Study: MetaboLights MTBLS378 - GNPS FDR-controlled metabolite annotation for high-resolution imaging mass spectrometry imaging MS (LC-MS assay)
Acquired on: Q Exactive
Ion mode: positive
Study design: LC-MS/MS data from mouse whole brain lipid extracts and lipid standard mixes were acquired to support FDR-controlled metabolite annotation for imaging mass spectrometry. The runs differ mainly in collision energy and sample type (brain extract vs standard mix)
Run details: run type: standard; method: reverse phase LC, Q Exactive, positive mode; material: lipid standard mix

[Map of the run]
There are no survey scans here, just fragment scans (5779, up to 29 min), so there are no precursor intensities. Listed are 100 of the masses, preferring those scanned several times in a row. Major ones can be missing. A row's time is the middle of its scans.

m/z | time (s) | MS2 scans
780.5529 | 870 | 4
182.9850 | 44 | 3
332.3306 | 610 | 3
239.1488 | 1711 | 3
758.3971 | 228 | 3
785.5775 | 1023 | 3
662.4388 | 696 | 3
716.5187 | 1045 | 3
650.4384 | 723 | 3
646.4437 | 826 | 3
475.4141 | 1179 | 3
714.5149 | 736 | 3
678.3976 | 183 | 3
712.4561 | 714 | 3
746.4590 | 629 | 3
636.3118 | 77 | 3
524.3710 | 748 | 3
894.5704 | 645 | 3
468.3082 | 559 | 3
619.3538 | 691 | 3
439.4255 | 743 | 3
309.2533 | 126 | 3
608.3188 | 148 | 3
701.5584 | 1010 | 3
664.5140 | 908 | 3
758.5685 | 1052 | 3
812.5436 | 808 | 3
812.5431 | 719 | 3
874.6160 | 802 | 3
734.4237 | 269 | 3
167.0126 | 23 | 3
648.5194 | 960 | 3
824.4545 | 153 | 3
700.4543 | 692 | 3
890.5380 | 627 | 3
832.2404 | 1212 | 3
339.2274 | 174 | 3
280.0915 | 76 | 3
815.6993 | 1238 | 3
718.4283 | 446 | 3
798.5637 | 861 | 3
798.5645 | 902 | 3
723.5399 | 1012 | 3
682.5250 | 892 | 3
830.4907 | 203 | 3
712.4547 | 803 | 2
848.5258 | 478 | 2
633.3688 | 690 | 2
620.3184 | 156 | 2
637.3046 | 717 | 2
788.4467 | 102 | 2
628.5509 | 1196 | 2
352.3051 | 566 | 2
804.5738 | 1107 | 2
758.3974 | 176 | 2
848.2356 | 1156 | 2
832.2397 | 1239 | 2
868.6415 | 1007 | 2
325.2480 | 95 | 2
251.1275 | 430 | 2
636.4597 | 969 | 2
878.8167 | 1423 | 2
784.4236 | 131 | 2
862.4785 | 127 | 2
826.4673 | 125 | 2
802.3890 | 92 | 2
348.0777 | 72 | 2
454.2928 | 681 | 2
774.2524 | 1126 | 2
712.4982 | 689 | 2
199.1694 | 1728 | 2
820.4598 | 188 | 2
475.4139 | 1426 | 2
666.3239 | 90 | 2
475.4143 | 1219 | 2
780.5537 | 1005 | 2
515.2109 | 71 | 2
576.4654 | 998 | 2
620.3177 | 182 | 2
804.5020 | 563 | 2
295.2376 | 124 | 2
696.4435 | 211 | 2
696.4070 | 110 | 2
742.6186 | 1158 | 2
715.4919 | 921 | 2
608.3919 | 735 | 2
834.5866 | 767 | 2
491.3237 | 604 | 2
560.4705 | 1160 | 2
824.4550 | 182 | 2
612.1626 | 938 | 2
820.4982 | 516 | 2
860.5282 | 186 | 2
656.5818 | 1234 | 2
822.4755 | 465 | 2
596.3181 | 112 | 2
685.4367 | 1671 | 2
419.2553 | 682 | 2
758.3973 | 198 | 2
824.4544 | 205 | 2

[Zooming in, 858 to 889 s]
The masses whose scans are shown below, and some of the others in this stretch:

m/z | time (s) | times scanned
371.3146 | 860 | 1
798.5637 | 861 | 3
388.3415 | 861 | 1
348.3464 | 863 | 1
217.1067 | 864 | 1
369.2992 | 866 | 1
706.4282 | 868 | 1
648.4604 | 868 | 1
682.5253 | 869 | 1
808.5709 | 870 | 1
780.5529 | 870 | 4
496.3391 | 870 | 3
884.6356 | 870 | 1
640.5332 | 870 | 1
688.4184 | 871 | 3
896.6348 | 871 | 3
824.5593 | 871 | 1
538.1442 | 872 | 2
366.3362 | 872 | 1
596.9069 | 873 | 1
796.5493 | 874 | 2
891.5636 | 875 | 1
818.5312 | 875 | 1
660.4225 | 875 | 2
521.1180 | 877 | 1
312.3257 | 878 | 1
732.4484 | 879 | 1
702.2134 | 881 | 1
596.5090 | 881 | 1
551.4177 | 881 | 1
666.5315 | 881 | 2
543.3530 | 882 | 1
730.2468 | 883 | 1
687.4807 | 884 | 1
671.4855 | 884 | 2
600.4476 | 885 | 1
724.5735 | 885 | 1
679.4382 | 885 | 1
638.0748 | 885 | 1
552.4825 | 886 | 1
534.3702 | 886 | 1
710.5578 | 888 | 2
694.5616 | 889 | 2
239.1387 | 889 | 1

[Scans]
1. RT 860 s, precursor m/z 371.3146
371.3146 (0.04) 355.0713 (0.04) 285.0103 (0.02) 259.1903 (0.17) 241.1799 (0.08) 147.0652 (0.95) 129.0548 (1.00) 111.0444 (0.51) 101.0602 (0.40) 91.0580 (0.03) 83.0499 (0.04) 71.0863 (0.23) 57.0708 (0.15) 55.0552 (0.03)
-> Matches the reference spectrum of Di(2-ethylhexyl) adipate. Formula C22H42O4, ion [M+H]+, structure C(CCC)C(CC)COC(=O)CCCCC(=O)OCC(CC)CCCC. Class: Lipids and lipid-like molecules / Fatty Acyls.
Peaks: 371.3146: C22H43O4+ precursor | 241.1799: C14H25O3+ (piece *C(=O)CCCCC(=O)OCC(CC)CCCC) | 147.0652: C6H11O4+ | 129.0548: C6H9O3+ | 111.0444: C6H7O2+ | 101.0602: C5H9O2+ | 83.0499: C5H7O+ | 71.0863: C5H11+ | 57.0708: C4H9+ (piece *CCCC) | 55.0552: C4H7+

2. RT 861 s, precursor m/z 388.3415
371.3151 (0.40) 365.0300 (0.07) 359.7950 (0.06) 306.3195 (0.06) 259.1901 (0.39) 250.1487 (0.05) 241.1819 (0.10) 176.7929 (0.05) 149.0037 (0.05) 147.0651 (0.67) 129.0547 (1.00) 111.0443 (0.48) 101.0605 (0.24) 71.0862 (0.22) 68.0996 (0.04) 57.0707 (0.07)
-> Appears at about the same time as scan 1, and together they fit one molecule, C22H42O4, as [M+H]+ there and [M+NH4]+ here. [M+NH4]+ of C22H42O4, probably Di(2-ethylhexyl) adipate, CCCCC(CC)COC(=O)CCCCC(=O)OCC(CC)CCCC. (p = 0.83). Likely class: Fatty Acyls.
Peaks: 147.0651: C6H11O4+ | 129.0547: C6H9O3+ | 111.0443: C6H7O2+ | 101.0605: C5H9O2+ | 71.0862: C5H11+ | 57.0707: C4H9+ (piece *CCCC)
Ranked candidates for C22H42O4 [M+NH4]+: Di(2-ethylhexyl) adipate, CCCCC(CC)COC(=O)CCCCC(=O)OCC(CC)CCCC 0.83 | Dioctyl adipate, CCCCCCCCOC(=O)CCCCC(=O)OCCCCCCCC 0.07 | not listed 0.10

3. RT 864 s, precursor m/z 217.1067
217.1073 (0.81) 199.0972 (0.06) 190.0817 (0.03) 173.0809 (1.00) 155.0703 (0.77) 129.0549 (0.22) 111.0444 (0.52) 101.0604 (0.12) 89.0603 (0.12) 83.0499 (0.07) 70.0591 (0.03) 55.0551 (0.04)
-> Tentatively Lactone G (AA-DEG), O=C1CCCCC(=O)OCCOCCO1 (C10H16O5, [M+H]+). (p = 0.62).
Peaks: 217.1073: C10H17O5+ precursor | 199.0972: C10H15O4+ | 173.0809: C8H13O4+ | 155.0703: C8H11O3+ | 129.0549: C6H9O3+ | 111.0444: C6H7O2+ | 101.0604: C5H9O2+ | 89.0603: C4H9O2+ | 83.0499: C5H7O+ | 55.0551: C4H7+
Ranked candidates for C10H16O5 [M+H]+: Lactone G (AA-DEG), O=C1CCCCC(=O)OCCOCCO1 0.62 | not listed 0.38

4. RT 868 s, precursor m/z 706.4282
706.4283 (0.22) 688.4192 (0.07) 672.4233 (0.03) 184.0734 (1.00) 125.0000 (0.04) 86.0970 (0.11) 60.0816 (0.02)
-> Best ion formula, uncertain: C35H65NO11P+.
Peaks: 706.4283: C35H65NO11P+ precursor | 688.4192: C35H63NO10P+ | 86.0970: C5H12N+

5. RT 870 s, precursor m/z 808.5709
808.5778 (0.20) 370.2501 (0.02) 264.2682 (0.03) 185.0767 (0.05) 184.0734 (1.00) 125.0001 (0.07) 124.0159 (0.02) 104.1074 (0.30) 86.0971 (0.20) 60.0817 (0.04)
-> [M+H]+ of C42H82NO11P; a weak lead is CCCCCCCCCCCCCCCC(=O)OCC(COP(=O)([O-])OCC[N+](C)(C)C)OC(=O)CCCCCCCC1OOC(CCCCCCCC)O1 or something close to it. (p = 0.53). Likely class: Glycerophospholipids.
Peaks: 808.5778: C42H83NO11P+ precursor | 104.1074: C5H14NO+ | 86.0971: C5H12N+
Ranked candidates for C42H82NO11P [M+H]+: CCCCCCCCCCCCCCCC(=O)OCC(COP(=O)([O-])OCC[N+](C)(C)C)OC(=O)CCCCCCCC1OOC(CCCCCCCC)O1 0.33 | not listed 0.67

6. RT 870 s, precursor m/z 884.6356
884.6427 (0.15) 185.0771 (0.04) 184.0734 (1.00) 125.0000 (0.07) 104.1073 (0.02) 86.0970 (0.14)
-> Best ion formula, uncertain: C49H91NO10P+.
Peaks: 884.6427: C49H91NO10P+ precursor | 86.0970: C5H12N+

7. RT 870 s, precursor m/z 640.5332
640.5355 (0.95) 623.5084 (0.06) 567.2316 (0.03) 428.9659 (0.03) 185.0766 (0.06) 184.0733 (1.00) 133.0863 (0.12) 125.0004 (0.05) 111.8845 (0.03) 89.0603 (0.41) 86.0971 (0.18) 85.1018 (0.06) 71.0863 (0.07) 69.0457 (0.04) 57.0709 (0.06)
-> By mass alone: 133.0863 C6H13O3+, 89.0603 C4H9O2+, 86.0971 C5H12N+, 85.1018 C6H13+, 71.0863 C5H11+. Commonly read as 89.0603 (polyethylene glycol unit), though other structures fit.

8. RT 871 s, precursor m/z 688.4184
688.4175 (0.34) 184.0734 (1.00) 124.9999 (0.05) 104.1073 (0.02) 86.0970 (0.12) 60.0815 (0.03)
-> Likely formula C35H62NO10P ([M+H]+, ion C35H63NO10P+). (p = 0.86).
Peaks: 688.4175: C35H63NO10P+ precursor | 86.0970: C5H12N+

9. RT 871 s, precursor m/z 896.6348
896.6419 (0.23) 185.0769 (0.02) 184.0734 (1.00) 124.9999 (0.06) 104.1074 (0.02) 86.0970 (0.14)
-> [M+H]+ of C50H90NO10P; a weak lead is CCCCCc1oc(CCCCCCCCCCCCC(=O)OC(COC(=O)CCCCCCCC=CCC2OC2CCCCC)COP(=O)([O-])OCC[N+](C)(C)C)c(C)c1C or something close to it. (p = 0.51). Likely class: Glycerophospholipids.
Peaks: 896.6419: C50H91NO10P+ precursor | 86.0970: C5H12N+

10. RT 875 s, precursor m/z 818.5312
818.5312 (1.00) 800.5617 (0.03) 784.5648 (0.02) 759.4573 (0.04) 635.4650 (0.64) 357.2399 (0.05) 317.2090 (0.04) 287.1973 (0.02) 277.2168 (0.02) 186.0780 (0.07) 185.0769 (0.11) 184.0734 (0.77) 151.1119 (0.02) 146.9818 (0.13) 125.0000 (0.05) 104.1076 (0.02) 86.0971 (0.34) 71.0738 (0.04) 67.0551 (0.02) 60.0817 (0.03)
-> Best ion formula, uncertain: C44H78NNaO9P+. A better scan would help confirm this. (p = 0.81).
Peaks: 818.5312: C44H78NNaO9P+ precursor | 759.4573: C41H69NaO9P+ | 317.2090: C18H30NaO3+ | 146.9818: C2H5NaO4P+ | 86.0971: C5H12N+

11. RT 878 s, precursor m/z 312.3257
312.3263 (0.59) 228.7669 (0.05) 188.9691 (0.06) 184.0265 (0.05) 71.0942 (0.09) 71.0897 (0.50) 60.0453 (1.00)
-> Best ion formula, uncertain: C20H42NO+. (p = 0.86).
Peaks: 312.3263: C20H42NO+ precursor | 60.0453: C2H6NO+
Ranked candidates for C20H41NO [M+H]+: N-octadecylacetamide, CCCCCCCCCCCCCCCCCCNC(C)=O 0.16 | N-octadecan-2-ylacetamide, CCCCCCCCCCCCCCCCC(C)NC(C)=O 0.06 | not listed 0.78

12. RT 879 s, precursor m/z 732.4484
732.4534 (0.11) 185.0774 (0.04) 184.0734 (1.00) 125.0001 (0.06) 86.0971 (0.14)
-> Best ion formula, uncertain: C37H67NO11P+. (p = 0.65).
Peaks: 732.4534: C37H67NO11P+ precursor | 86.0971: C5H12N+

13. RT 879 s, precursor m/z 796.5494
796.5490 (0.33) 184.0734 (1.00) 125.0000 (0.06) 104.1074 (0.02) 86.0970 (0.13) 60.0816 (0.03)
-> Likely formula C44H78NO9P ([M+H]+, ion C44H79NO9P+). (p = 0.80). Likely class: Glycerophospholipids.
Peaks: 796.5490: C44H79NO9P+ precursor | 86.0970: C5H12N+

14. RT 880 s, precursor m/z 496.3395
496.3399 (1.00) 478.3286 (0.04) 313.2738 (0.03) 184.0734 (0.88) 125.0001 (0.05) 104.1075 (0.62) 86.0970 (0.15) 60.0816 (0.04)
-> LPC 16:0, C24H50NO7P, [M+H]+; lysophosphatidylcholine by its class-specific fragments. The spectrum gives chain length, not branching or attachment site.
Peaks: 496.3399: C24H51NO7P+ precursor | 104.1075: C5H14NO+ | 86.0970: C5H12N+ | 60.0816: C3H10N+

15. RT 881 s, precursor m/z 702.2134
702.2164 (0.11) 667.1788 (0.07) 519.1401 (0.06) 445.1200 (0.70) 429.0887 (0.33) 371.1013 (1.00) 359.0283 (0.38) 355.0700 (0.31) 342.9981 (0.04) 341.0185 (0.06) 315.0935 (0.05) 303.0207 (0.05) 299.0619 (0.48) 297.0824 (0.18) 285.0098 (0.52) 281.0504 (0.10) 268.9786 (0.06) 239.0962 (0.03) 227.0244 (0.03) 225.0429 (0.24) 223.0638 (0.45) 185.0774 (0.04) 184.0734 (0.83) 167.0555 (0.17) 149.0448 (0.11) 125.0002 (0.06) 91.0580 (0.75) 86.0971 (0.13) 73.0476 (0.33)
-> Likely siloxane background ion. (p = 0.95)

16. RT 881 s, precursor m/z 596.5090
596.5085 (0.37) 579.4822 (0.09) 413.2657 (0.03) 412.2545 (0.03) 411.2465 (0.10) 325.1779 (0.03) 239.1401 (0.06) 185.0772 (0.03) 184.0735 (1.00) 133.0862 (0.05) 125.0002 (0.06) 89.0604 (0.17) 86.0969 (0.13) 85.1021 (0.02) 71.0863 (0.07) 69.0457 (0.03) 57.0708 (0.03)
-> By mass alone: 133.0862 C6H13O3+, 89.0604 C4H9O2+, 86.0969 C5H12N+, 71.0863 C5H11+. Commonly read as 89.0604 (polyethylene glycol unit), though other structures fit.

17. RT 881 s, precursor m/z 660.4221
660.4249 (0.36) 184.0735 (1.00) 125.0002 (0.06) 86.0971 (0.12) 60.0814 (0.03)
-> A weak lead: PC 26:2;O2, C34H64NO10P, [M+H-H2O]+. (p = 0.51).
Peaks: 660.4249: C34H63NO9P+ precursor | 86.0971: C5H12N+

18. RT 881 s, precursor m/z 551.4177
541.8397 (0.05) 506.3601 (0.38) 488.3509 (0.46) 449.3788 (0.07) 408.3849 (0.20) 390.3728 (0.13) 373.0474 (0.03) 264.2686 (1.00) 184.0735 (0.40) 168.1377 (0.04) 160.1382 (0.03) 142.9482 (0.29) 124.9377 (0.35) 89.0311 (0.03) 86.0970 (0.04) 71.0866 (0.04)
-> Likely formula C28H56NO6P ([M+NH4]+, ion C28H60N2O6P+). (p = 0.78).
Peaks: 488.3509: C26H51NO5P+ | 449.3788: C25H54O4P+ | 408.3849: C26H50NO2+ | 264.2686: C18H34N+
Ranked candidates for C28H56NO6P [M+NH4]+: CCCCCCCCCCCCCC=CC(O)C(COP(=O)(O)OCC)NC(=O)CCCCCCC (in silico) 0.10 | not listed 0.90

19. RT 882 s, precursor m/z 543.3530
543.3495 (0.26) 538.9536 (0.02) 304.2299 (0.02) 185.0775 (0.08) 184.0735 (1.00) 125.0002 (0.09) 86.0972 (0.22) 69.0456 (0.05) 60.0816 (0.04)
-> By mass alone: 86.0972 C5H12N+, 69.0456 C3H5N2+.

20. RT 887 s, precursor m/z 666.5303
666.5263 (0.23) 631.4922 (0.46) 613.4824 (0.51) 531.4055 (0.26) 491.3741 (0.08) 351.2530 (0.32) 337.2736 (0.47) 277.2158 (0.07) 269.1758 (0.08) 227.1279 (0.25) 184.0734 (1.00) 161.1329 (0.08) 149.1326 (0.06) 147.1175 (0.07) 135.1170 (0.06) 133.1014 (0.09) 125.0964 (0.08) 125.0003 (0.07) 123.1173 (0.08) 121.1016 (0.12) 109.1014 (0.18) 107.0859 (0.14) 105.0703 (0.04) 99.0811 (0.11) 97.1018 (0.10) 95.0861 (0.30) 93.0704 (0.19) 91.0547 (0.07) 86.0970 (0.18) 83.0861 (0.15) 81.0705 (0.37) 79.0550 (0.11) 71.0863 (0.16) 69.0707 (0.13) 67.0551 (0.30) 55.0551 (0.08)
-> By mass alone: 161.1329 C12H17+, 149.1326 C11H17+, 147.1175 C11H15+, 135.1170 C10H15+, 133.1014 C10H13+, 125.0964 C8H13O+, 123.1173 C9H15+, 121.1016 C9H13+, 109.1014 C8H13+, 107.0859 C8H11+, 99.0811 C6H11O+, 97.1018 C7H13+, 95.0861 C7H11+, 93.0704 C7H9+, 91.0547 C7H7+, 86.0970 C5H12N+, 83.0861 C6H11+, 81.0705 C6H9+, 79.0550 C6H7+, 71.0863 C5H11+, 69.0707 C5H9+, 67.0551 C5H7+, 55.0551 C4H7+.

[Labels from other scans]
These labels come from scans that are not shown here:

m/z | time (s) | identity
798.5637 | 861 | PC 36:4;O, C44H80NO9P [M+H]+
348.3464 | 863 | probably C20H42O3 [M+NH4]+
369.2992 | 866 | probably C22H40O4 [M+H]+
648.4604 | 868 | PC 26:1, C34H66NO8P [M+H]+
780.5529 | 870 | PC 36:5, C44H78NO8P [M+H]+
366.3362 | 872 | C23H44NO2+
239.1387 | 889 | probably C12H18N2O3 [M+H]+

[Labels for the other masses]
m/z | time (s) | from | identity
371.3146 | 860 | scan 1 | putatively Di(2-ethylhexyl) adipate, C22H42O4 [M+H]+, usually a lab contaminant
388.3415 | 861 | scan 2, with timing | probably [M+NH4]+ of the molecule that gives 371.3146 (putatively Di(2-ethylhexyl) adipate), usually a lab contaminant
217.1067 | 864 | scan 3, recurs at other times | tentatively Lactone G (AA-DEG), C10H16O5 [M+H]+, usually a lab contaminant (perhaps background, or a peak's tail)
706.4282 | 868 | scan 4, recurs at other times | tentatively C35H65NO11P+ (perhaps background, or a peak's tail)
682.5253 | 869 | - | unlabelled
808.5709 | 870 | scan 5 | tentatively CCCCCCCCCCCCCCCC(=O)OCC(COP(=O)([O-])OCC[N+](C)(C)C)OC(=O)CCCCCCCC1OOC(CCCCCCCC)O1 or an isomer, C42H82NO11P [M+H]+
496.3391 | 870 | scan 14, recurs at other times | LPC 16:0, C24H50NO7P [M+H]+ (perhaps background, or a peak's tail)
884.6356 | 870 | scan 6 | tentatively C49H91NO10P+
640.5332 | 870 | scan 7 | unlabelled
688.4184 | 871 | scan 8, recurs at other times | probably C35H62NO10P [M+H]+ (perhaps background, or a peak's tail)
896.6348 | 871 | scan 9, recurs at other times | tentatively CCCCCc1oc(CCCCCCCCCCCCC(=O)OC(COC(=O)CCCCCCCC=CCC2OC2CCCCC)COP(=O)([O-])OCC[N+](C)(C)C)c(C)c1C or an isomer, C50H90NO10P [M+H]+ (perhaps background, or a peak's tail)
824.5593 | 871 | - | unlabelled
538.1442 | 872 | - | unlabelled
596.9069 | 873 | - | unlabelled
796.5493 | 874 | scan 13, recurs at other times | probably C44H78NO9P [M+H]+ (perhaps background, or a peak's tail)
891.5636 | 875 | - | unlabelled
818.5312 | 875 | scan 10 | tentatively C44H78NNaO9P+
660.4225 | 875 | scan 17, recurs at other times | tentatively PC 26:2;O2, C34H64NO10P [M+H-H2O]+ (perhaps background, or a peak's tail)
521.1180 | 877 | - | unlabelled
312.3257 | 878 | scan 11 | tentatively C20H42NO+
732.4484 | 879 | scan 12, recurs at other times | tentatively C37H67NO11P+ (perhaps background, or a peak's tail)
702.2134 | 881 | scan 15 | probably a siloxane background ion
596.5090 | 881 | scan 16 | unlabelled
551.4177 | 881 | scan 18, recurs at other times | probably C28H56NO6P [M+NH4]+ (perhaps background, or a peak's tail)
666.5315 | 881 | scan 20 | unlabelled
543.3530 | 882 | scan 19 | unlabelled
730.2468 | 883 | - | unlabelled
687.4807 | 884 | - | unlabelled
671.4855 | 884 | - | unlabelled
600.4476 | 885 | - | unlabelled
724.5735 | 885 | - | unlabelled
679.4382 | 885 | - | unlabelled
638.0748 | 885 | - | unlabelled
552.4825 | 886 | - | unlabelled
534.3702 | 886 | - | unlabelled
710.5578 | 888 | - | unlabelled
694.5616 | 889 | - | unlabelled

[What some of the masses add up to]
- At 860 s, 2 masses probably come from one molecule, putatively Di(2-ethylhexyl) adipate (C22H42O4), usually a lab contaminant: 371.3146 [M+H]+ and 388.3415 [M+NH4]+.